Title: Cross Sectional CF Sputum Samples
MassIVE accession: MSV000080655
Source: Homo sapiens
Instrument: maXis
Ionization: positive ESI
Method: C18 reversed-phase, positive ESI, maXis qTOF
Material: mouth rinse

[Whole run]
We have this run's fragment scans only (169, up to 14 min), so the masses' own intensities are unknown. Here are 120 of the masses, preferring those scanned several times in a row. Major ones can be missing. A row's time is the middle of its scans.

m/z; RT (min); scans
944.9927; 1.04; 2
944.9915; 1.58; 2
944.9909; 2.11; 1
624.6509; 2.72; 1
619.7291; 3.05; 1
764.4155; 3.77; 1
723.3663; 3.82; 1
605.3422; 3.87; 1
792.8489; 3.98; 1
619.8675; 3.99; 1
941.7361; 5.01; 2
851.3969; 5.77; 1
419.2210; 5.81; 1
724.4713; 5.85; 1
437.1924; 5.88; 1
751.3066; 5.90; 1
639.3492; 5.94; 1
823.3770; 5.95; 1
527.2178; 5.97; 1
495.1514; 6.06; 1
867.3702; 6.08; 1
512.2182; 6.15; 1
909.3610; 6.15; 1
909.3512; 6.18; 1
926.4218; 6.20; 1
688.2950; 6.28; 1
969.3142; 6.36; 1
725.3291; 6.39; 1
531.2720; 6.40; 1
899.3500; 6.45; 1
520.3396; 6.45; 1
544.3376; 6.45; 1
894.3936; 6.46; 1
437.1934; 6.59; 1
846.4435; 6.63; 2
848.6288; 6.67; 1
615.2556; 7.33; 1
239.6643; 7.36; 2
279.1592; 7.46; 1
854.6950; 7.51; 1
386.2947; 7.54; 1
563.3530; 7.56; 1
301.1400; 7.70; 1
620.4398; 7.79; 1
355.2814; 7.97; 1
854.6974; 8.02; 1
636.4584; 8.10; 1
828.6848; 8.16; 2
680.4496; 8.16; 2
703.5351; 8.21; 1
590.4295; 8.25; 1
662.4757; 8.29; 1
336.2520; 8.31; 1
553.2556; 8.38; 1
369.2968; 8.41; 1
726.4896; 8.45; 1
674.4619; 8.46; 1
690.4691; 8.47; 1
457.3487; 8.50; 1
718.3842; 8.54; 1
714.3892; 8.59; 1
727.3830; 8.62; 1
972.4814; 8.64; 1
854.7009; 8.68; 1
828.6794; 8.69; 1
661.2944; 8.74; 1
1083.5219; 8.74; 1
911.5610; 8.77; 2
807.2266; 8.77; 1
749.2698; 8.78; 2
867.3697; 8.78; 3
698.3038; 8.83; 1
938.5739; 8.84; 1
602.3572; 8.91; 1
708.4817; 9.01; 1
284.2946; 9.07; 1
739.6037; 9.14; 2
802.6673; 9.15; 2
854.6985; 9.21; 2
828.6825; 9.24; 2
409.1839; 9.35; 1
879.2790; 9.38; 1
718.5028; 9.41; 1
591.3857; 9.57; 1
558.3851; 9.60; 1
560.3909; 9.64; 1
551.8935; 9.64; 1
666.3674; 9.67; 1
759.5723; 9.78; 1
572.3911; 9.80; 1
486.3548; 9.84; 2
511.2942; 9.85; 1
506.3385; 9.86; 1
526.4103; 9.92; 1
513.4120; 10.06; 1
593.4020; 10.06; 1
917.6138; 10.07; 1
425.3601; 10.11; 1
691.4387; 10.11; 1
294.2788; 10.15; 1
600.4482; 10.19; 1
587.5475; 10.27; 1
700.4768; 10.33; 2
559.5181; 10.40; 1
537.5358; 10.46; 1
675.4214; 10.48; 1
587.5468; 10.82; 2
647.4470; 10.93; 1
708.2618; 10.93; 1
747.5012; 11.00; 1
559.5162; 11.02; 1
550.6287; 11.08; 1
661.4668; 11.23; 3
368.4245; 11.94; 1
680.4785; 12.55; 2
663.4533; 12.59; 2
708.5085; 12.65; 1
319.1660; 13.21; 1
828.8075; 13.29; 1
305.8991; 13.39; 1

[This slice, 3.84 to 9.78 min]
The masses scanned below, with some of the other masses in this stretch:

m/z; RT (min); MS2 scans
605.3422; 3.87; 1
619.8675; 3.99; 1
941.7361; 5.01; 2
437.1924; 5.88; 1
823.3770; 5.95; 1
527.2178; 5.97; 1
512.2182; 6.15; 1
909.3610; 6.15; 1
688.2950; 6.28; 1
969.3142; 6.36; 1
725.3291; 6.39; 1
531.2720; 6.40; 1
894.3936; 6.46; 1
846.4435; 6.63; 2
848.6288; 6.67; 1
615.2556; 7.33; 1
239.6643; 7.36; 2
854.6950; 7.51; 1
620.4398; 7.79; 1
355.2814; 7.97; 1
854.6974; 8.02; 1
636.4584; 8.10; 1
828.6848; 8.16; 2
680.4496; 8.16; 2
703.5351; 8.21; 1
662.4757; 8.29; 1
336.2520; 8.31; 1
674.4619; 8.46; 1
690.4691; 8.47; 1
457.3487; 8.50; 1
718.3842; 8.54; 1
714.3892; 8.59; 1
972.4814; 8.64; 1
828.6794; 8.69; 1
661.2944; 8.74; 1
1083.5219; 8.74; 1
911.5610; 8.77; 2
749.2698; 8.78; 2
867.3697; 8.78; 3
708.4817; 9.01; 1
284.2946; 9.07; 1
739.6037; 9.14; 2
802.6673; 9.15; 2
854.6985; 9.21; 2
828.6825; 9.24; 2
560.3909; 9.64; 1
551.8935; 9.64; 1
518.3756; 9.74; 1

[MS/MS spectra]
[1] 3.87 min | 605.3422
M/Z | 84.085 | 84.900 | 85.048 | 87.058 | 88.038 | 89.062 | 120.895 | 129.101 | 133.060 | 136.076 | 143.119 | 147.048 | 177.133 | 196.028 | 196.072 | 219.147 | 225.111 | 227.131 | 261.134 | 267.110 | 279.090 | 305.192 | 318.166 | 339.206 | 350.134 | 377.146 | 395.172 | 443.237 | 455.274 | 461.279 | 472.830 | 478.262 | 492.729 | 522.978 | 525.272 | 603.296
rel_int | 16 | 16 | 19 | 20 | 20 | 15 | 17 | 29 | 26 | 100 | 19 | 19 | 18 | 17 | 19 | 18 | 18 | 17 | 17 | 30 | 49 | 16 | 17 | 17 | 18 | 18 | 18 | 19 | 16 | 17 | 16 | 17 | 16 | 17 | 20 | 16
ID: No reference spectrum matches. No confident formula. Small ions: 143.119 C7H15N2O+, 88.038 C3H6NO2+.

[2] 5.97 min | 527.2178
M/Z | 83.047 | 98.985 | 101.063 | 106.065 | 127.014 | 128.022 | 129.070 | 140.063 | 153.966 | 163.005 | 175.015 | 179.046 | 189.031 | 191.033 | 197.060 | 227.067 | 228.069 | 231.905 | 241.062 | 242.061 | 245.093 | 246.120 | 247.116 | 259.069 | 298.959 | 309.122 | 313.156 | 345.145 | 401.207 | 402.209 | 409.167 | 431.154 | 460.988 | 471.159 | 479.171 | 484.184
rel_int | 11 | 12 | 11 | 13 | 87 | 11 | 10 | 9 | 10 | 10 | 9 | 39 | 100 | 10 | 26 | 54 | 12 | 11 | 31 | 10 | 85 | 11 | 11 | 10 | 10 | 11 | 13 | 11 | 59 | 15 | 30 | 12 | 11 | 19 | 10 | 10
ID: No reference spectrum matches. No confident formula. Small ions: 129.070 C10H9+, 106.065 C7H8N+.

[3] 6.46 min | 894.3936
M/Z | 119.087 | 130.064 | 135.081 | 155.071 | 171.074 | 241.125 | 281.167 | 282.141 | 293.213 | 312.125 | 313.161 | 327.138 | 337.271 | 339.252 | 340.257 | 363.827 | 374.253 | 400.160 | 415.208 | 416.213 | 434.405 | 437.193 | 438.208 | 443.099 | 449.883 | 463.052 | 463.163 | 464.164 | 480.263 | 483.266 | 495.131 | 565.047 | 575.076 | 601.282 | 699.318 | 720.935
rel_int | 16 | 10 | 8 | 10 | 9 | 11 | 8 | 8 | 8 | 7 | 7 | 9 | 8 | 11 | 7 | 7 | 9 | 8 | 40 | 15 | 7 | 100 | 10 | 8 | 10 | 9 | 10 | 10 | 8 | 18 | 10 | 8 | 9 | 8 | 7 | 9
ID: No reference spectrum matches. No confident formula. Small ions: 155.071 C8H11O3+, 135.081 C9H11O+.

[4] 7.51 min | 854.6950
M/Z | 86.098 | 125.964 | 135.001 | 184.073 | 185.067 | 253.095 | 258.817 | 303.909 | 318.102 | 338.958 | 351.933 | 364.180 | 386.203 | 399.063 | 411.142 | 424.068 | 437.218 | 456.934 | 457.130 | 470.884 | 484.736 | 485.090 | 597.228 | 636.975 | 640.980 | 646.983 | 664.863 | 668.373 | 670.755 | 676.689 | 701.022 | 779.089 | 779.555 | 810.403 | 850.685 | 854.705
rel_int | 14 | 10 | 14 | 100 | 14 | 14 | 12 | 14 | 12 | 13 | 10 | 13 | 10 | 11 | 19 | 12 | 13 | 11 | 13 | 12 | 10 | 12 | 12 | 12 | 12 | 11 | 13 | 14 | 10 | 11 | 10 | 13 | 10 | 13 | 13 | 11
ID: ether phosphatidylcholine; PC O-42:3; C50H96NO7P; [M+H]+.
Assigned peaks: m/z 854.705 precursor | m/z 185.067 C8H11NO4+• | m/z 184.073 C5H15NO4P+

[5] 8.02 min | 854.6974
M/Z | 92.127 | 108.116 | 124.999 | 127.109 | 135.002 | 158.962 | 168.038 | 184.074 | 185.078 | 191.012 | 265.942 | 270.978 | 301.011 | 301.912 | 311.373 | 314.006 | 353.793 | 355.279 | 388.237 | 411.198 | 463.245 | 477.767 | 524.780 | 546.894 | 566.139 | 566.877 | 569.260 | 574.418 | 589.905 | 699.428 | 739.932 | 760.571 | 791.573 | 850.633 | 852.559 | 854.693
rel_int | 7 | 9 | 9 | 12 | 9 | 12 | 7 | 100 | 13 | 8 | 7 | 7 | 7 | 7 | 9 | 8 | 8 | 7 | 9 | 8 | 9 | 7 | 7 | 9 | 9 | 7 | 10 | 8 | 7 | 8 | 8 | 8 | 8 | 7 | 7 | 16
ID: Lipid: PC O-42:3 (C50H96NO7P, [M+H]+). Sum composition; the individual chains are not resolved.
Assigned peaks: m/z 854.693 precursor | m/z 184.074 C5H15NO4P+ | m/z 124.999 C2H6O4P+

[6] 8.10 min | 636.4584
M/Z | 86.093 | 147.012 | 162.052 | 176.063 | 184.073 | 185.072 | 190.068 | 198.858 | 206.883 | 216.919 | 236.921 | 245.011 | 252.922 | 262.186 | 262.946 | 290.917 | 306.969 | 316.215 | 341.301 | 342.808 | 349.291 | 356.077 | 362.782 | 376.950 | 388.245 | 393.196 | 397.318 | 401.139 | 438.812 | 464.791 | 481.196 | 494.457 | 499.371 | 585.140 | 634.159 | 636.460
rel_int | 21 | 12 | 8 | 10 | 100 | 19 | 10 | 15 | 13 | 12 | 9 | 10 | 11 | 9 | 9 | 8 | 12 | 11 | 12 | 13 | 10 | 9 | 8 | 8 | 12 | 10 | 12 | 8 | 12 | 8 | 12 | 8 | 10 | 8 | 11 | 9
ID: Lipid: PC 25:0 (C33H66NO8P, [M+H]+).
Assigned peaks: m/z 636.460 precursor | m/z 494.457 C31H60NO3+ loss of C2H7O5P | m/z 388.245 C16H39NO7P+ | m/z 349.291 C26H37+ | m/z 184.073 C5H15NO4P+

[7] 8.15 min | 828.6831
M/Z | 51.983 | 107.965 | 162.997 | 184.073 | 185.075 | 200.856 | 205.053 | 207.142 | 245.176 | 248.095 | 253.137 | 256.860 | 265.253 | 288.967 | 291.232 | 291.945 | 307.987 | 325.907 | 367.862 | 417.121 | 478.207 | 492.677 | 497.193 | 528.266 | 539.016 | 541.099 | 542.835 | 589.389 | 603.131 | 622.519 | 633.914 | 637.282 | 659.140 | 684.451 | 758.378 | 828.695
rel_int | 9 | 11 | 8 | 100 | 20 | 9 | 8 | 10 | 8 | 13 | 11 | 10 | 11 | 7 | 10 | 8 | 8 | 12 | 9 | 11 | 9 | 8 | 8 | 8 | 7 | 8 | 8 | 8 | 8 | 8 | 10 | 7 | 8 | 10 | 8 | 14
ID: ether phosphatidylcholine; PC O-40:2; C48H94NO7P; [M+H]+.
Assigned peaks: m/z 622.519 C34H73NO6P+ | m/z 291.232 C19H31O2+ | m/z 265.253 C18H33O+ | m/z 245.176 C13H25O4+ | m/z 184.073 C5H15NO4P+

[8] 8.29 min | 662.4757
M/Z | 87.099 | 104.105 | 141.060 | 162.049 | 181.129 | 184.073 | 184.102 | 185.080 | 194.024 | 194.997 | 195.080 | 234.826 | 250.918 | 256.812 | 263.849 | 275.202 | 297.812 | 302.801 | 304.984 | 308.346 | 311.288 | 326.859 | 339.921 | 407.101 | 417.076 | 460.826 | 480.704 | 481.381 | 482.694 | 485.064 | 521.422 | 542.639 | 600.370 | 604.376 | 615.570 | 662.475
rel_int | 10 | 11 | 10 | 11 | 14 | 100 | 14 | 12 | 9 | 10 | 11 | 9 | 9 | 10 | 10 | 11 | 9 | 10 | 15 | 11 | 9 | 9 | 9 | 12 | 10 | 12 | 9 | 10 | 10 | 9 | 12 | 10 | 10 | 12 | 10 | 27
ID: Lipid: PC 27:1 (C35H68NO8P, [M+H]+). Sum composition; the individual chains are not resolved.
Assigned peaks: m/z 662.475 precursor | m/z 521.422 C32H57O5+ | m/z 481.381 C29H54O3P+ loss of C6H15NO5 | m/z 275.202 C18H27O2+ | m/z 195.080 C14H11O+ | m/z 185.080 C9H13O4+ | m/z 184.073 C5H15NO4P+

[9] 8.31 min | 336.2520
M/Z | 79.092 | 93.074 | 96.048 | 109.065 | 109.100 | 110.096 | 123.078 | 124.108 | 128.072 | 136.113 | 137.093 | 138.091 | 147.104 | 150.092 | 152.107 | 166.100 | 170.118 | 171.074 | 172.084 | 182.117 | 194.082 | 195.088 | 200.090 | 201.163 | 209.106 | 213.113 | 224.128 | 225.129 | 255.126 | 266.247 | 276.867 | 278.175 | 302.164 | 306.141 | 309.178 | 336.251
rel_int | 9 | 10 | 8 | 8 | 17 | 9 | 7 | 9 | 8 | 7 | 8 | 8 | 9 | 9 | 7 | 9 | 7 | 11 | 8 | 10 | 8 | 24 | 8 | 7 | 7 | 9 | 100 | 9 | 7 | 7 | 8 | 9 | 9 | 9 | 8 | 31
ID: Composition C20H34NO3+; not identified further.
Assigned peaks: m/z 336.251 precursor | m/z 278.175 C16H24NO3+ loss of C4H10 | m/z 266.247 C17H32NO+ loss of C3H2O2 | m/z 224.128 C12H18NO3+ loss of C8H16 | m/z 201.163 C15H21+ loss of C5H13NO3 | m/z 195.088 C10H13NO3+• | m/z 194.082 C10H12NO3+ loss of C10H22 | m/z 182.117 C10H16NO2+ loss of C10H18O | m/z 170.118 C9H16NO2+ loss of C11H18O | m/z 152.107 C9H14NO+ loss of C11H20O2 | m/z 150.092 C9H12NO+ loss of C11H22O2 | m/z 138.091 C8H12NO+ loss of C12H22O2 | m/z 136.113 C9H14N+ | m/z 110.096 C7H12N+ | m/z 109.100 C8H13+ | m/z 109.065 C7H9O+

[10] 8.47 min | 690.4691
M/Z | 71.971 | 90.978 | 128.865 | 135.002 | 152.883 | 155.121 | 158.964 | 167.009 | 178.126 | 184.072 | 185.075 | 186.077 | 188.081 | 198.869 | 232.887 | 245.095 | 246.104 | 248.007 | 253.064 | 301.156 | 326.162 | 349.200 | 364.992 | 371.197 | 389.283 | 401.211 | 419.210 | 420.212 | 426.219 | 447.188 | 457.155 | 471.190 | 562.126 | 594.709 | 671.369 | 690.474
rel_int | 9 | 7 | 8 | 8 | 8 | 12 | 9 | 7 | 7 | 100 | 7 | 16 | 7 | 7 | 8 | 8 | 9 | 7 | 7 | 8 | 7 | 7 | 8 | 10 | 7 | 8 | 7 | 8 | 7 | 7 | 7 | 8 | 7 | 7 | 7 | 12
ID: Likely the lipid PS 30:0 (C36H70NO10P, [M+H-H2O]+).
Assigned peaks: m/z 690.474 precursor | m/z 420.212 C19H35NO7P+ | m/z 401.211 C20H34O6P+ | m/z 389.283 C21H42O4P+ | m/z 371.197 C19H32O5P+ | m/z 349.200 C20H29O5+ | m/z 326.162 C16H24NO6+ | m/z 301.156 C15H26O4P+ | m/z 184.072 C5H15NO4P+

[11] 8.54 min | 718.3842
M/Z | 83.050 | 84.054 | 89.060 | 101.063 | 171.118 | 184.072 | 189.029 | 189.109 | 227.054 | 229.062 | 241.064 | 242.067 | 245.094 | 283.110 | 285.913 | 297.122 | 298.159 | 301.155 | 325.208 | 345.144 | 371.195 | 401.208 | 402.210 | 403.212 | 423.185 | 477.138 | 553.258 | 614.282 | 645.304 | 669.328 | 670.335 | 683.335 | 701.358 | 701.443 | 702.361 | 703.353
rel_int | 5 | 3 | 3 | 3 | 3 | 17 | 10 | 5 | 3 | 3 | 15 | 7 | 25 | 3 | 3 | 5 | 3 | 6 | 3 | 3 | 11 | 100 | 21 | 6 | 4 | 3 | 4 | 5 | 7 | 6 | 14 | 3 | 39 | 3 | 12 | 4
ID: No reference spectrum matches. Ranked ion formulas (unconfirmed): C44H52N3O6+, score 0.28. Mass differences fit NH3 to 701.358.

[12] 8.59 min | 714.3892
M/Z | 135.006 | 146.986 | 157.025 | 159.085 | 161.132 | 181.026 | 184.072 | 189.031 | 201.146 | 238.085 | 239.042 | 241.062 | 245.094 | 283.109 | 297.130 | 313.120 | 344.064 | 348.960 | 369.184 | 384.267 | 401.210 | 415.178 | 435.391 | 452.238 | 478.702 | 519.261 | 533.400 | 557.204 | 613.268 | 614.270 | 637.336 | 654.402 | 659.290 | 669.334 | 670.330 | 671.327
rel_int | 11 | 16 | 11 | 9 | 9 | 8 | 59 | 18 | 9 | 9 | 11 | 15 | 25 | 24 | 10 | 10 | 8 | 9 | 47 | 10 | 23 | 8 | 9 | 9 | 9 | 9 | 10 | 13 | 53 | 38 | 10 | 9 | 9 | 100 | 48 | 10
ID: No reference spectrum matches. No confident formula. Mass differences fit C2H7N to 669.334. Small ions: 161.132 C12H17+.

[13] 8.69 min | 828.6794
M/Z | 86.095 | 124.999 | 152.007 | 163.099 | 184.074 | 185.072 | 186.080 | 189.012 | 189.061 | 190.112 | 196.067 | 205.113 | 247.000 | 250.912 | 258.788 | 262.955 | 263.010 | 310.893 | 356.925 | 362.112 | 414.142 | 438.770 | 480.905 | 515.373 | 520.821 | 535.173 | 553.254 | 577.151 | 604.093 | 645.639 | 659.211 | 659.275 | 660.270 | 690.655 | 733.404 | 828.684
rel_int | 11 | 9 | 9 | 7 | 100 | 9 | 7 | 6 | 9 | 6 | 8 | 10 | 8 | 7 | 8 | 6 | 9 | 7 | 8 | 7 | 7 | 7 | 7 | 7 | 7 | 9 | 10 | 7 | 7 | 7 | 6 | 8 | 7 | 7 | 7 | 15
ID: [M+H]+ of PC O-40:2, C48H94NO7P (rule-based lipid annotation).
Assigned peaks: m/z 828.684 precursor | m/z 690.655 C41H89NO4P+ loss of C7H6O3 | m/z 184.074 C5H15NO4P+ | m/z 124.999 C2H6O4P+ | m/z 86.095 C5H12N+

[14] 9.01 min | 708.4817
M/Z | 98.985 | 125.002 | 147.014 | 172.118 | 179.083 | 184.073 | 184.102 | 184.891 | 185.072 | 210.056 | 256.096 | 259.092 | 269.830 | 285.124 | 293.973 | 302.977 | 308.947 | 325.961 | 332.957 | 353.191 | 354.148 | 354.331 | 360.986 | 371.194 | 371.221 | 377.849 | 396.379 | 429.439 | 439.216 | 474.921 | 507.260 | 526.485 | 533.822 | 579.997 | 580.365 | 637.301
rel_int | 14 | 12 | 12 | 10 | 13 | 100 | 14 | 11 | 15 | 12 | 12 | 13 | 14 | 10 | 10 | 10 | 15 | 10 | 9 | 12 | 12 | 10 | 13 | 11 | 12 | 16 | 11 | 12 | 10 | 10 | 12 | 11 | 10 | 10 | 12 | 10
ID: Best ion formula, uncertain: C36H71NO10P+. Likely class: Glycerophospholipids.
Assigned peaks: m/z 526.485 C32H64NO4+ loss of C4H7O6P | m/z 507.260 C23H42NO9P+• | m/z 353.191 C26H25O+ | m/z 285.124 C14H22O4P+ | m/z 210.056 C13H8NO2+ | m/z 184.073 C5H15NO4P+ | m/z 179.083 C7H16O3P+ | m/z 98.985 H4O4P+

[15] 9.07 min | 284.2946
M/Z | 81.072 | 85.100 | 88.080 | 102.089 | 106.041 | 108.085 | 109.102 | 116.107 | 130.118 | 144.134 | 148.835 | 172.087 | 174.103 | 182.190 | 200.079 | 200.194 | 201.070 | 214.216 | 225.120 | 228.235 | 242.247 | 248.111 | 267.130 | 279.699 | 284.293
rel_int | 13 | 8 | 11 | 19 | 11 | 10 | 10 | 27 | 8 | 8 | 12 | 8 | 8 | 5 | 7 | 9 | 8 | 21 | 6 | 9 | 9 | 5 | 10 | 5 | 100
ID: Tentatively Dodecanamide, N-hexyl-, CCCCCCCCCCCC(=O)NCCCCCC or a related isomer (C18H37NO, [M+H]+).

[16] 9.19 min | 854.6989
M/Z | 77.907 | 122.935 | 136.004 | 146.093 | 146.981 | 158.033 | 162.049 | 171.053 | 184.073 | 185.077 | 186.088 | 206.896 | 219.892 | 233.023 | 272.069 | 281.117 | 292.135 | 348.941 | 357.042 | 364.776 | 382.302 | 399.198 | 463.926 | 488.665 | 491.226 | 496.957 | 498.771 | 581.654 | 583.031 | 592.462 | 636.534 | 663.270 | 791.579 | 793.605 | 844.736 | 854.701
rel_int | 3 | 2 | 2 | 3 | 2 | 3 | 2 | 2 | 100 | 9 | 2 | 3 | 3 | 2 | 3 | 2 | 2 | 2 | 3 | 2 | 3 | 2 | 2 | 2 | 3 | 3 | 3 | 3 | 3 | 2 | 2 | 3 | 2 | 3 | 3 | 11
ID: Best ion formula, uncertain: C50H97NO7P+.
Assigned peaks: m/z 854.701 precursor | m/z 184.073 C5H15NO4P+

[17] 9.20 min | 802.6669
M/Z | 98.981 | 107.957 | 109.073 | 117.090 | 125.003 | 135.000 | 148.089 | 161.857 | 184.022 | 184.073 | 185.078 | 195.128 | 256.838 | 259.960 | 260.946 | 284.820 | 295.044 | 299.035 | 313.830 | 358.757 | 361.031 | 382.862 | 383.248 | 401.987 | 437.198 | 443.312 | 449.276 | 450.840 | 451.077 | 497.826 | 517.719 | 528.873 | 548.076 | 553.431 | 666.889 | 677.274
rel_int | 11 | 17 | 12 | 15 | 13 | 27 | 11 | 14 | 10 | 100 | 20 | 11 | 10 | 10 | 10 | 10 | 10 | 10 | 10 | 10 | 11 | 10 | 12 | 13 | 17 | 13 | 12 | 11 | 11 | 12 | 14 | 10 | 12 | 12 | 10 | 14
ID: ether phosphatidylcholine; PC O-38:1; C46H92NO7P; [M+H]+.
Assigned peaks: m/z 443.312 C21H48O7P+ | m/z 184.073 C5H15NO4P+ | m/z 117.090 C6H13O2+

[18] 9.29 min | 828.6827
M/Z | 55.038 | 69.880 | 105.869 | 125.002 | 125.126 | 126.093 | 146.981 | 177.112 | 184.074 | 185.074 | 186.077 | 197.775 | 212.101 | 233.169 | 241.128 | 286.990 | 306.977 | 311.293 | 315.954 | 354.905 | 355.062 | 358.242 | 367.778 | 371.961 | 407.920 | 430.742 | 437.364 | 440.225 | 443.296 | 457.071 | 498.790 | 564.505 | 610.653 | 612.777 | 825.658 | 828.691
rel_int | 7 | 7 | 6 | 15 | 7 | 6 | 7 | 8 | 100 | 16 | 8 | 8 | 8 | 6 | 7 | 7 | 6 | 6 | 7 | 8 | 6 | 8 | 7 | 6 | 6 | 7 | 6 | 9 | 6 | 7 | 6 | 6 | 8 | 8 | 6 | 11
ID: Likely formula C48H94NO7P ([M+H]+, ion C48H95NO7P+).
Assigned peaks: m/z 828.691 precursor | m/z 437.364 C27H49O4+ | m/z 311.293 C20H39O2+ | m/z 184.074 C5H15NO4P+

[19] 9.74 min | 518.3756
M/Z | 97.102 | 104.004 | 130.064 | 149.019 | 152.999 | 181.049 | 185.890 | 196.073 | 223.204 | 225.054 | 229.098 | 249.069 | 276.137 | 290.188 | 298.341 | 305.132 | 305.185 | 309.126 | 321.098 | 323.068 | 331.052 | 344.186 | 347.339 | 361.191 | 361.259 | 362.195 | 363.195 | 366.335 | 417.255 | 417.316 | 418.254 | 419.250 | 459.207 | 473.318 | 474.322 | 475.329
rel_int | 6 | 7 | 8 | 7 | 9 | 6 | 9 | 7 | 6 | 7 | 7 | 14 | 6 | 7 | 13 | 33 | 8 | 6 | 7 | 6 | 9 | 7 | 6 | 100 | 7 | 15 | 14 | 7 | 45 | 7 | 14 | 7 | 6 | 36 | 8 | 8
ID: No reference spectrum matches. No confident formula. Mass differences fit C2H7N to 473.318. Small ions: 97.102 C7H13+.

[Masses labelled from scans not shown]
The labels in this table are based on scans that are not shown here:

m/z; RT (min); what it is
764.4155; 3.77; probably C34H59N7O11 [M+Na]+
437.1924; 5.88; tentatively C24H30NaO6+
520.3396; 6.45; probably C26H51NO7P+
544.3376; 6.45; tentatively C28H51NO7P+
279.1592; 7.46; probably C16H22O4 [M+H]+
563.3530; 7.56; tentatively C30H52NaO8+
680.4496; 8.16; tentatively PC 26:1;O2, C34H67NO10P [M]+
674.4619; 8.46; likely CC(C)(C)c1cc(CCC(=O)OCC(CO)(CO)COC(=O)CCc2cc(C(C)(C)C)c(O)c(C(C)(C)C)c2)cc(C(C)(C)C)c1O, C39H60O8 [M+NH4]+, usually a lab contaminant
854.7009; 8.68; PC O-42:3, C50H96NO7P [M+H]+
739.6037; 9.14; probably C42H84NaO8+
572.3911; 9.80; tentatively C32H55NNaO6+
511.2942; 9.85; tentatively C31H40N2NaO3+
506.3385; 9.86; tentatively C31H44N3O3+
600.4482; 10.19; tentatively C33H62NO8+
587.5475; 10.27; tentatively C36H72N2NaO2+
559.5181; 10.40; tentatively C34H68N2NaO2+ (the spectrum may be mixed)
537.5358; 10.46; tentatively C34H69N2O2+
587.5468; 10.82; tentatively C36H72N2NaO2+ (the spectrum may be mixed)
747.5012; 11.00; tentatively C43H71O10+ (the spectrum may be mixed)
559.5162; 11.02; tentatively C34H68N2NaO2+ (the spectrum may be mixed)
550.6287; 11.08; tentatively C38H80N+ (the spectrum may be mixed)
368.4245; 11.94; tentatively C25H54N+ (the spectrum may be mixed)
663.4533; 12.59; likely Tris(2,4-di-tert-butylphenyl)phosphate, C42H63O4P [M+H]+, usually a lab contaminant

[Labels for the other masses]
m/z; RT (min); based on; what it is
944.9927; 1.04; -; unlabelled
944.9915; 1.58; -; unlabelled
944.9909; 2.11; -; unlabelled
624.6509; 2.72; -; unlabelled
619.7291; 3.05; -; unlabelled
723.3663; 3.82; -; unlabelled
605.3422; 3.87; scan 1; unlabelled
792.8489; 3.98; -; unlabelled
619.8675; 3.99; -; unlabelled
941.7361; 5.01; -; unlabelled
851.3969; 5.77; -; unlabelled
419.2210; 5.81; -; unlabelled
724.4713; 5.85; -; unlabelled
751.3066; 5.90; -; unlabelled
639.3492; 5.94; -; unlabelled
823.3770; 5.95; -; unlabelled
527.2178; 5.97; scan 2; unlabelled
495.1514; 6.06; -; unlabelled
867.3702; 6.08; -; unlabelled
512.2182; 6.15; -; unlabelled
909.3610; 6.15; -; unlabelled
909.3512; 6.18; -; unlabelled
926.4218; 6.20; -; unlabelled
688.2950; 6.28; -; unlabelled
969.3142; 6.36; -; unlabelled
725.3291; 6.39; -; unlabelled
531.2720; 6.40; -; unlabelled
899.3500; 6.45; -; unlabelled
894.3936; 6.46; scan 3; unlabelled
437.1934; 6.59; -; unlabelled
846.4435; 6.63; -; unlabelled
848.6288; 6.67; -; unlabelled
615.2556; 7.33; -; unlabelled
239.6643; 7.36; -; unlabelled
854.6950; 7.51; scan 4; PC O-42:3, C50H96NO7P [M+H]+
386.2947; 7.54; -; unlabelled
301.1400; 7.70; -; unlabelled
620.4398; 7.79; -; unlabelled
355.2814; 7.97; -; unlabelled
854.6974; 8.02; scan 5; PC O-42:3, C50H96NO7P [M+H]+
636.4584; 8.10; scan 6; PC 25:0, C33H66NO8P [M+H]+
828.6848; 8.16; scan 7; PC O-40:2, C48H94NO7P [M+H]+
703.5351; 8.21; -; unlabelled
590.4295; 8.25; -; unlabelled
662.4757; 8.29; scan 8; PC 27:1, C35H68NO8P [M+H]+
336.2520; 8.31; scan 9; C20H34NO3+
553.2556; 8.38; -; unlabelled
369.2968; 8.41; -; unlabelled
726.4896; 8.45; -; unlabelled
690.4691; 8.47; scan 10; likely PS 30:0, C36H70NO10P [M+H-H2O]+
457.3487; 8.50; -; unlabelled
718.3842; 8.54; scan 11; unlabelled
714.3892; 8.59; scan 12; unlabelled
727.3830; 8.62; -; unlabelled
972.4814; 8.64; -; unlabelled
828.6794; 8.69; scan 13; PC O-40:2, C48H94NO7P [M+H]+
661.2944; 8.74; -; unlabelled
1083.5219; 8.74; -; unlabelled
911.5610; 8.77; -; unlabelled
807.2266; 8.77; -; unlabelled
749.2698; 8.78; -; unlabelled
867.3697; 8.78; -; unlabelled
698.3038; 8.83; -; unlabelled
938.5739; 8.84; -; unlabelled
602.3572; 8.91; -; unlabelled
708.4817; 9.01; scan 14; tentatively C36H71NO10P+
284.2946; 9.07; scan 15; tentatively Dodecanamide, N-hexyl- or an isomer, C18H37NO [M+H]+, usually a lab contaminant
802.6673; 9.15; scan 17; PC O-38:1, C46H92NO7P [M+H]+
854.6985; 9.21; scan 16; tentatively C50H97NO7P+
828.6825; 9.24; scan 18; probably C48H94NO7P [M+H]+
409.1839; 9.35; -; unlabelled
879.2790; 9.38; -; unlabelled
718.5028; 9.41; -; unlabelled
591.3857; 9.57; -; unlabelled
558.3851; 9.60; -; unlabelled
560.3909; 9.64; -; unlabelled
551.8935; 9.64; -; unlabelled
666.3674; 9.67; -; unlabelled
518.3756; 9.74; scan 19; unlabelled
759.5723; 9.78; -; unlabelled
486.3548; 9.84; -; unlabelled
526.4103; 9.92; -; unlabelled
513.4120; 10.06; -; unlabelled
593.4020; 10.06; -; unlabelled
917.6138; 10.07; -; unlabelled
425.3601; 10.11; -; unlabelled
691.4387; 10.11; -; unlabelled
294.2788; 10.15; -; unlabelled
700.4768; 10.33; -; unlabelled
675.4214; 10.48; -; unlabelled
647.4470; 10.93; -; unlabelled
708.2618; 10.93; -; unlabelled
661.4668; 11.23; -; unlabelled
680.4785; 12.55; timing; probably [M+NH4]+ of the molecule that gives 663.4533 (likely Tris(2,4-di-tert-butylphenyl)phosphate), usually a lab contaminant
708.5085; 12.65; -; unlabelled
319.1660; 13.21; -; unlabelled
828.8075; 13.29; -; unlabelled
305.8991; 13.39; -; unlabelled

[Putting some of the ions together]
- At 12.59 min, 2 masses probably come from one molecule, likely Tris(2,4-di-tert-butylphenyl)phosphate (C42H63O4P), usually a lab contaminant: 663.4533 [M+H]+ and 680.4785 [M+NH4]+.